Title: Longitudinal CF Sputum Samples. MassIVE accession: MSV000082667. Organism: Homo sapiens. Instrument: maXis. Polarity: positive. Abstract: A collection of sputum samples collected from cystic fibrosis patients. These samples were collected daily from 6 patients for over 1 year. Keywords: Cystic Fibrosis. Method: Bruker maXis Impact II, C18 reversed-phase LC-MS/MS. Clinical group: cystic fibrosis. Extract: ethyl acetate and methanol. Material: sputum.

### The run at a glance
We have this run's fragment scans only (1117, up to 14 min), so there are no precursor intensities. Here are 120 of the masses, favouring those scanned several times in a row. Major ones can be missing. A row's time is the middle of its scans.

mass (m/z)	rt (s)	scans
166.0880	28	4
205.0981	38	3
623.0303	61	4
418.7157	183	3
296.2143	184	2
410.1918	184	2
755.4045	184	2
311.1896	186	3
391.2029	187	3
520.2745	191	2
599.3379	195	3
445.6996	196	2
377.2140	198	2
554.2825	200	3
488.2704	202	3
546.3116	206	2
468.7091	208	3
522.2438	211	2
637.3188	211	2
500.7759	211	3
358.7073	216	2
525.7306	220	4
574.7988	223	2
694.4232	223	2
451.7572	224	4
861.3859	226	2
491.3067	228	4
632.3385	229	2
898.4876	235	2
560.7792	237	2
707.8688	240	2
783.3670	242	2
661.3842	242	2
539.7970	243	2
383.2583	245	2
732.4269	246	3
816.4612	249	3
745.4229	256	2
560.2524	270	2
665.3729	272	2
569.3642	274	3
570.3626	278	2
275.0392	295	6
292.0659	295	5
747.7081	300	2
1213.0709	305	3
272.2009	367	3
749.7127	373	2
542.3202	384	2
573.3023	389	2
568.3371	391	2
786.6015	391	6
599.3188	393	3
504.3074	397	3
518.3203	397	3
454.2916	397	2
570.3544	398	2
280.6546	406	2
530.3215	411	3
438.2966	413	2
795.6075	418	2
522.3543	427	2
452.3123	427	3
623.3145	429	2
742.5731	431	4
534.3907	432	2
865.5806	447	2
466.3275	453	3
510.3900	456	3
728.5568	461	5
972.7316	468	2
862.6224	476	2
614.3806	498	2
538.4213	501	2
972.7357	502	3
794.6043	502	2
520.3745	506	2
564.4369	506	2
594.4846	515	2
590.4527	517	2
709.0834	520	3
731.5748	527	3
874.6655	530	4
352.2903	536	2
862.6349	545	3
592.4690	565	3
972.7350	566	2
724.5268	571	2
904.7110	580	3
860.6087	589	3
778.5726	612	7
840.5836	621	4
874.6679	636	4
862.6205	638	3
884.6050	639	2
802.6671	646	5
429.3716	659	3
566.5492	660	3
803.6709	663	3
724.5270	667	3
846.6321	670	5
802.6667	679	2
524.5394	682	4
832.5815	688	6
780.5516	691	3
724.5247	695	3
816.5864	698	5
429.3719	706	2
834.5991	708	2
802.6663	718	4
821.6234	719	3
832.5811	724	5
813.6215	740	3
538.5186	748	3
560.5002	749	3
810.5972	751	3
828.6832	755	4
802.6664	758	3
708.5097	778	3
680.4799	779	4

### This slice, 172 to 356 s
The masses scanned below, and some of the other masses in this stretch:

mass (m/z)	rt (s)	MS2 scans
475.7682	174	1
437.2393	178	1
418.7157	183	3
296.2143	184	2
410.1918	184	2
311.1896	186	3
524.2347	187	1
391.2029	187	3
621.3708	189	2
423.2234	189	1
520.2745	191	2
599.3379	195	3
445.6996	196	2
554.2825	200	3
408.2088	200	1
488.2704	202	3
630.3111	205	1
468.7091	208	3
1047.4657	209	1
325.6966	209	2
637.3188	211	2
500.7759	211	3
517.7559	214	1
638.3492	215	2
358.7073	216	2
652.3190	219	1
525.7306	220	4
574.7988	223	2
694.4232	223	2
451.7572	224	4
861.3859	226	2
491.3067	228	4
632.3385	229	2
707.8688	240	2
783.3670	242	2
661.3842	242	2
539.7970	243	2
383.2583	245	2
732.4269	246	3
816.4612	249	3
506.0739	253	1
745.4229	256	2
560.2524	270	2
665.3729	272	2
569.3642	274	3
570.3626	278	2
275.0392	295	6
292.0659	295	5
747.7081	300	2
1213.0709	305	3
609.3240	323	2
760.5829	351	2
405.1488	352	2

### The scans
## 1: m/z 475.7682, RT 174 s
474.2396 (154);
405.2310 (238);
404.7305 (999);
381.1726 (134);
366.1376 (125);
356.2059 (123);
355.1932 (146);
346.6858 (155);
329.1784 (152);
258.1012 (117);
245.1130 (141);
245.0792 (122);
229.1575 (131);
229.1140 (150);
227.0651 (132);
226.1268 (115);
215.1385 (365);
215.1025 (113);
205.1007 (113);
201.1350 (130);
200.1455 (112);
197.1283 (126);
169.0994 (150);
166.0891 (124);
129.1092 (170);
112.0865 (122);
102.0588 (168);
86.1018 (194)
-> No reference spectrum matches. No formula scored well. Small ions: 112.0865 C5H10N3+.

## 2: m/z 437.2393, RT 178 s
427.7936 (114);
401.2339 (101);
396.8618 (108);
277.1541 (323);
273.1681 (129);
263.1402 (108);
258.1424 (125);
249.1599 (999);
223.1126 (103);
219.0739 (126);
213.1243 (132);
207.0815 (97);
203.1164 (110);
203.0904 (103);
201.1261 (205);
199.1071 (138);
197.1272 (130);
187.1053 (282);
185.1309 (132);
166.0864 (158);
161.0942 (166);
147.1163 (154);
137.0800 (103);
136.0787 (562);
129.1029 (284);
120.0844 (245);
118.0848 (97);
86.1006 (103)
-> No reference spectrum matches. No formula scored well. Small ions: 166.0864 C9H12NO2+, 147.1163 C11H15+.

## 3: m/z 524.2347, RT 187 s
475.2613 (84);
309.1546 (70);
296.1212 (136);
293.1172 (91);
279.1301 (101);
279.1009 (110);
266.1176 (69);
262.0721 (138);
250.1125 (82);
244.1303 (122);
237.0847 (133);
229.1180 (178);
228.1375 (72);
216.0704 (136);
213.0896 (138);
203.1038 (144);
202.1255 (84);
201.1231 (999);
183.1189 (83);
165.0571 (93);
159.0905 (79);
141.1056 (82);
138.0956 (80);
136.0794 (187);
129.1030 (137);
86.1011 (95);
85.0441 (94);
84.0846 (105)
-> Ion formula probably C23H34N5O9+. This scan alone may not settle the call. Confidence 0.68.
Annotated peaks: m/z 159.0905 C10H11N2+; m/z 201.1231 C9H17N2O3+; m/z 203.1038 C11H13N3O+•; m/z 213.0896 C14H13O2+; m/z 216.0704 C5H14NO8+; m/z 228.1375 C15H18NO+; m/z 229.1180 C10H17N2O4+; m/z 262.0721 C14H8N5O+; m/z 266.1176 C17H16NO2+; m/z 279.1009 C18H15O3+; m/z 279.1301 C9H19N4O6+
Candidates for C23H33N5O9 [M+H]+, with the chance of each: CC(C)CC(N)C(=O)NC(CC(=O)O)C(=O)NC(CC(N)=O)C(=O)NC(Cc1ccc(O)cc1)C(=O)O: 0.09; CCC(C)C(NC(=O)C(N)CC(=O)O)C(=O)NC(CC(N)=O)C(=O)NC(Cc1ccc(O)cc1)C(=O)O (in silico): 0.03; something else: 0.88

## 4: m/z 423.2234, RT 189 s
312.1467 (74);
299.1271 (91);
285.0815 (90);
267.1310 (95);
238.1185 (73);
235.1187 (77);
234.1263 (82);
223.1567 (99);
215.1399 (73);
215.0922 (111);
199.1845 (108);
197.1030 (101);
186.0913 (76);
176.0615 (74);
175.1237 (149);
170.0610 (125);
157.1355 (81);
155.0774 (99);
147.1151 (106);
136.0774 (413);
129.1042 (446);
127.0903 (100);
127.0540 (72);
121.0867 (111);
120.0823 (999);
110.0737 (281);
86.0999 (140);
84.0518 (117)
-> Ion formula probably C20H31N4O6+. This scan alone may not settle the call.

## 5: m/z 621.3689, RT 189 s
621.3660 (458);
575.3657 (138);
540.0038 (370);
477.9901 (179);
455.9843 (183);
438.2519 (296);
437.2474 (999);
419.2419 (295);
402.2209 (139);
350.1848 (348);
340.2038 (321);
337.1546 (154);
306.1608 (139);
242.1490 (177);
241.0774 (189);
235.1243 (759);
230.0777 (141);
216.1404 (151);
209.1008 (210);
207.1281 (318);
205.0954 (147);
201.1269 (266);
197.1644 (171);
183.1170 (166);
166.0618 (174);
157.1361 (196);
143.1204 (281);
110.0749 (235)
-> Ion formula probably C29H49N8O7+. This scan alone may not settle the call. Confidence 0.65.
Annotated peaks: m/z 166.0618 C9H10O3+•; m/z 183.1170 C14H15+; m/z 197.1644 C11H21N2O+; m/z 201.1269 C14H17O+; m/z 205.0954 C9H11N5O+•; m/z 209.1008 C8H17O6+; m/z 242.1490 C11H20N3O3+; m/z 337.1546 C20H21N2O3+; m/z 575.3657 C28H47N8O5+ (CH2O2 lost); m/z 621.3660 C29H49N8O7+ (precursor)

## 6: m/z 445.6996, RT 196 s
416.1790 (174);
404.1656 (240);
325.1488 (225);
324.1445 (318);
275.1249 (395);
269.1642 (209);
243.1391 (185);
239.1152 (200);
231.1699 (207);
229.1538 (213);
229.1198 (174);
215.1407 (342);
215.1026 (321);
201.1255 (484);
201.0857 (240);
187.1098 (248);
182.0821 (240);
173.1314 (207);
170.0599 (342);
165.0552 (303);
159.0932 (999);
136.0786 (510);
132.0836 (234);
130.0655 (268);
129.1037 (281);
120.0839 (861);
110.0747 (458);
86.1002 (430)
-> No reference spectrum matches. No formula scored well. Small ions: 173.1314 C13H17+, 130.0655 C9H8N+. Commonly read as 130.0655 (indole methylene), though other structures fit.

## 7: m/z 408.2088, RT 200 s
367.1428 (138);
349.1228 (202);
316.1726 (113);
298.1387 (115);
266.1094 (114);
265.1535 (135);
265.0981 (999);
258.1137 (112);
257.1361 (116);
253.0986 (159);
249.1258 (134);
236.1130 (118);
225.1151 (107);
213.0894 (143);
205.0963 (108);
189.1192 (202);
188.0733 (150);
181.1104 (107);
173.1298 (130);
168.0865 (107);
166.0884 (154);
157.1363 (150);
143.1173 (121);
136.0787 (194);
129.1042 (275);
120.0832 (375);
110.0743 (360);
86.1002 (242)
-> Ion formula probably C18H31N3NaO6+. Another ion of the same compound would help confirm this. Much of the strong signal is not assigned to this ion.

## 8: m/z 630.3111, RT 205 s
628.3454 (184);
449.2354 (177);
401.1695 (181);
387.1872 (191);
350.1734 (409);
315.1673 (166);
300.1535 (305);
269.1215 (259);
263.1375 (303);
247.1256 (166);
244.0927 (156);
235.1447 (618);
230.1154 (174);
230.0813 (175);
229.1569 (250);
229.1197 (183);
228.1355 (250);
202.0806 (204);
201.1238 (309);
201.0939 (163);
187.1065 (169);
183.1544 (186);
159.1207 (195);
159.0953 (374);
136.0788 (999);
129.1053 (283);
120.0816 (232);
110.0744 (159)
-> Ion formula probably C31H44N5O9+. This scan alone may not settle the call. Confidence 0.79.
Annotated peaks: m/z 187.1065 C8H15N2O3+; m/z 201.1238 C9H17N2O3+; m/z 229.1197 C13H15N3O+•; m/z 230.0813 C13H12NO3+; m/z 235.1447 C13H19N2O2+; m/z 244.0927 C9H14N3O5+; m/z 263.1375 C14H19N2O3+; m/z 269.1215 C10H21O8+; m/z 300.1535 C13H22N3O5+; m/z 350.1734 C22H24NO3+; m/z 387.1872 C16H27N4O7+; m/z 401.1695 C21H25N2O6+; m/z 449.2354 C19H35N3O9+•

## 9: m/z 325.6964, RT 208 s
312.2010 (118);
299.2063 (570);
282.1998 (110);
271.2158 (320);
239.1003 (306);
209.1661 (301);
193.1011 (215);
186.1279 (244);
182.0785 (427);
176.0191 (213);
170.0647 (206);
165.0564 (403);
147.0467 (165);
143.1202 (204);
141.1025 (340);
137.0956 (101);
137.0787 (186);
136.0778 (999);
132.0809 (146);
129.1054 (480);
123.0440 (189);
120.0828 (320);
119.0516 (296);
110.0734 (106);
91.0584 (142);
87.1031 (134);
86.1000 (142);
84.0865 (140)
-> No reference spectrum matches. No formula scored well. Small ions: 123.0440 C7H7O2+.

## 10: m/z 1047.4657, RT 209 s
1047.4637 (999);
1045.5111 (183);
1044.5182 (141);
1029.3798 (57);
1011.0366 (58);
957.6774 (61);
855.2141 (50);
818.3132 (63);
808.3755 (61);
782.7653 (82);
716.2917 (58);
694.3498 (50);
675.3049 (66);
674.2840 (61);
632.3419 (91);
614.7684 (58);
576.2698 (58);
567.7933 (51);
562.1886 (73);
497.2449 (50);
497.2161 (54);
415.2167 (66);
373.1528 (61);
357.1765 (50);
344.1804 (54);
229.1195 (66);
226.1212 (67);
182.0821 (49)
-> Ion formula probably C46H67N10O18+. Another ion of the same compound would help confirm this. Confidence 0.50.
Annotated peaks: m/z 226.1212 C15H16NO+; m/z 229.1195 C11H13N6+; m/z 818.3132 C31H48N9O17+; m/z 1047.4637 C46H67N10O18+ (precursor)

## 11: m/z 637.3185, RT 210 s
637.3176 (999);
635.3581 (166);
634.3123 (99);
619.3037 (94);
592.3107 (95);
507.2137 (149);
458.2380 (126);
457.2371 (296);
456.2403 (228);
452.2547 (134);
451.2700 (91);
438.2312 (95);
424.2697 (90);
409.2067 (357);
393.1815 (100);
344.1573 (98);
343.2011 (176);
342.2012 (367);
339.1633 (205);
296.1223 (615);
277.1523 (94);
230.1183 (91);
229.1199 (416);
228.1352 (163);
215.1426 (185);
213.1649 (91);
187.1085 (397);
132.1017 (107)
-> Ion formula probably C29H45N6O10+. Confidence 0.61.
Annotated peaks: m/z 132.1017 C6H14NO2+; m/z 215.1426 C15H19O+; m/z 229.1199 C11H13N6+; m/z 296.1223 C13H18N3O5+; m/z 339.1633 C14H27O9+; m/z 342.2012 C16H28N3O5+; m/z 343.2011 C20H27N2O3+; m/z 456.2403 C27H30N5O2+; m/z 619.3037 C29H43N6O9+ (H2O lost); m/z 637.3176 C29H45N6O10+ (precursor)

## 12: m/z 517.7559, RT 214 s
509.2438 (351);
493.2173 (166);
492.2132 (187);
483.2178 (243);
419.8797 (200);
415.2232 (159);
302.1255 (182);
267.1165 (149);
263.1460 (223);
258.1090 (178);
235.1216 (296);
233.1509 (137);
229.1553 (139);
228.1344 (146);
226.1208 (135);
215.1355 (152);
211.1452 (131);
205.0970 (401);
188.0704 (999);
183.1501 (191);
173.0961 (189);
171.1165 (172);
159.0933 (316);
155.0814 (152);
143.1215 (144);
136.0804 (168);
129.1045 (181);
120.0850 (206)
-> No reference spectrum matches. No formula scored well. Small ions: 171.1165 C13H15+, 155.0814 C7H11N2O2+.

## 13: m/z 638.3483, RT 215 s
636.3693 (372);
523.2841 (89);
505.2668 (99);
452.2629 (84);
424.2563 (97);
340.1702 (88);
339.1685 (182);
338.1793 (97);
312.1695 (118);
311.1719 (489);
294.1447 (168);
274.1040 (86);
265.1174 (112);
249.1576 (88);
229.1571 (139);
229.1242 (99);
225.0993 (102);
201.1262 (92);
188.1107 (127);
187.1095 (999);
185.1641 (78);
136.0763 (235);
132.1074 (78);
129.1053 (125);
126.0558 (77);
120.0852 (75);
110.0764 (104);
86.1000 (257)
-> Ion formula probably C29H48N7O9+. Another ion of the same compound would help confirm this. Confidence 0.56.
Annotated peaks: m/z 136.0763 C8H10NO+; m/z 185.1641 C10H21N2O+; m/z 187.1095 C11H13N3+•; m/z 201.1262 C14H17O+; m/z 265.1174 C13H17N2O4+; m/z 312.1695 C18H22N3O2+; m/z 338.1793 C14H28NO8+; m/z 339.1685 C20H23N2O3+; m/z 452.2629 C24H38NO7+ (C5H10N6O2 lost); m/z 523.2841 C24H39N6O7+ (C5H9NO2 lost)

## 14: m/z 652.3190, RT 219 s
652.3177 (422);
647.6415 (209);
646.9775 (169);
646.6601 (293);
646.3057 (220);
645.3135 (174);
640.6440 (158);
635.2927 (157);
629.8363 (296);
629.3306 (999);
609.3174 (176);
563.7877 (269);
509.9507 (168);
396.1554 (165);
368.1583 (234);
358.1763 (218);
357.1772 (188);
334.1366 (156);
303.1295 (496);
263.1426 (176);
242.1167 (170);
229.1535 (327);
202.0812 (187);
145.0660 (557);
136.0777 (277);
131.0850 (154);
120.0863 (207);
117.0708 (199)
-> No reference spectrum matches. No formula scored well. Losses from the precursor: NH3 to 635.2927. Small ions: 131.0850 C10H11+.

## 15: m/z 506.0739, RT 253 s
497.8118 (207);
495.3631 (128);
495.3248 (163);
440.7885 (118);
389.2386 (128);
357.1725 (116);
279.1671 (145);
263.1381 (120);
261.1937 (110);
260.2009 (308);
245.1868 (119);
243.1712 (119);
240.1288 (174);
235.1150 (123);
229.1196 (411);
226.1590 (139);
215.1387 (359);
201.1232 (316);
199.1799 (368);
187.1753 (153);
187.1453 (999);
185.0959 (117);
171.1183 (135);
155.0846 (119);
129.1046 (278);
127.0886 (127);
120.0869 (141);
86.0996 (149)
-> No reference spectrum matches. No formula scored well. Small ions: 155.0846 C12H11+.

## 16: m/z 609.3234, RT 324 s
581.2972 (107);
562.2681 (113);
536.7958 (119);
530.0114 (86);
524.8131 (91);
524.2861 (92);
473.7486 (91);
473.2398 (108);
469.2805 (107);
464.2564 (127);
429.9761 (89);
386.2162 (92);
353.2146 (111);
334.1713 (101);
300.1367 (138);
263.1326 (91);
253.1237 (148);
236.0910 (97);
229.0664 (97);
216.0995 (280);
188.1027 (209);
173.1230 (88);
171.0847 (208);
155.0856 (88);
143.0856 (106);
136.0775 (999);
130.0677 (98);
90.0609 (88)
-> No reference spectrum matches. No formula scored well. Small ions: 155.0856 C12H11+, 143.0856 C11H11+.

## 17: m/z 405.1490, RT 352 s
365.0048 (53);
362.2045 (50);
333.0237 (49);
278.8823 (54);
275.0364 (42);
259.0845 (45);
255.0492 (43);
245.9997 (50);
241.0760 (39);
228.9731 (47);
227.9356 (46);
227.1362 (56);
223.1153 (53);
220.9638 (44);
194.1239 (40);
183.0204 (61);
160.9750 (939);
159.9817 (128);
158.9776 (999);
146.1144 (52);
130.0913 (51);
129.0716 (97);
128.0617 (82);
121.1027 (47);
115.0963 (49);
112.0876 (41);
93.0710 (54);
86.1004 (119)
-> Ion formula probably C22H27Cl2N2O+. This scan alone may not settle the call.

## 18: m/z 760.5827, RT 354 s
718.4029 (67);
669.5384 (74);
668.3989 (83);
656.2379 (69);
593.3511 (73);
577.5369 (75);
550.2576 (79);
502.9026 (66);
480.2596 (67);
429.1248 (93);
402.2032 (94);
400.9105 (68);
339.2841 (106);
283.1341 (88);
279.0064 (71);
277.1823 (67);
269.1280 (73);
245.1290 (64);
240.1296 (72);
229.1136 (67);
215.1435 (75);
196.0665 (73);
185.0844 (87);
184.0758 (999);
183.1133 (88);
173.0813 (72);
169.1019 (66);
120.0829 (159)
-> Likely formula C42H82NO8P ([M+H]+, ion C42H83NO8P+). Confidence 0.88. Likely class: Glycerophospholipids.
Annotated peaks: m/z 173.0813 C8H13O4+; m/z 183.1133 C7H20O3P+; m/z 184.0758 C12H10NO+; m/z 215.1435 C15H19O+; m/z 245.1290 C12H22O3P+; m/z 269.1280 C14H22O3P+; m/z 669.5384 C36H78O8P+ (C6H5N lost)

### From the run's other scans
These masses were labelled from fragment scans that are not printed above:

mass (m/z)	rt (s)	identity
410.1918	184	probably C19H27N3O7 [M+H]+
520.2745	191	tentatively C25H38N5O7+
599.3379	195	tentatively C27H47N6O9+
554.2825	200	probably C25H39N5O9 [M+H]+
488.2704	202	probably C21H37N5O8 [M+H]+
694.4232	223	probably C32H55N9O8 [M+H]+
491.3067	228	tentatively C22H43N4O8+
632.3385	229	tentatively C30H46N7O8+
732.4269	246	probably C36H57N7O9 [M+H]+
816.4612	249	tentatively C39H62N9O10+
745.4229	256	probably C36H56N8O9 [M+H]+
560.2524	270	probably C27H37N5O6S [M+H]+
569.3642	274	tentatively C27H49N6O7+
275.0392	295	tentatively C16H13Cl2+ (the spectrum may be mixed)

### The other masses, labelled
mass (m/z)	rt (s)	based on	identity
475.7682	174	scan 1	not assigned
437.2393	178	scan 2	not assigned
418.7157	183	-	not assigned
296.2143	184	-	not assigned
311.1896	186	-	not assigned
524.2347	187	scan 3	tentatively C23H34N5O9+
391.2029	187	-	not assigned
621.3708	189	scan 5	tentatively C29H49N8O7+
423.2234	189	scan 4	tentatively C20H31N4O6+
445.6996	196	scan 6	not assigned
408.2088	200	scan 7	tentatively C18H31N3NaO6+ (the spectrum may be mixed)
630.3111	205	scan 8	tentatively C31H44N5O9+
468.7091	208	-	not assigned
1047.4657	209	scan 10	tentatively C46H67N10O18+
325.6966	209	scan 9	not assigned
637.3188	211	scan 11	tentatively C29H45N6O10+
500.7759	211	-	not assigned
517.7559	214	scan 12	not assigned
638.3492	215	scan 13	tentatively C29H48N7O9+
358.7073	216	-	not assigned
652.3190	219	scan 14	not assigned
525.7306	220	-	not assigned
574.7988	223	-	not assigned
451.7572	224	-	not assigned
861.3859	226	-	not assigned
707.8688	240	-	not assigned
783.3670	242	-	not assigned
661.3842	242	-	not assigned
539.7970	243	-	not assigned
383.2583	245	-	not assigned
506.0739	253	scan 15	not assigned
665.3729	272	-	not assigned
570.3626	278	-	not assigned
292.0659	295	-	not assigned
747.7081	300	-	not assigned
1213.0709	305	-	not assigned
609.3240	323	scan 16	not assigned
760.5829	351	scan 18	probably C42H82NO8P [M+H]+
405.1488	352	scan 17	tentatively C22H27Cl2N2O+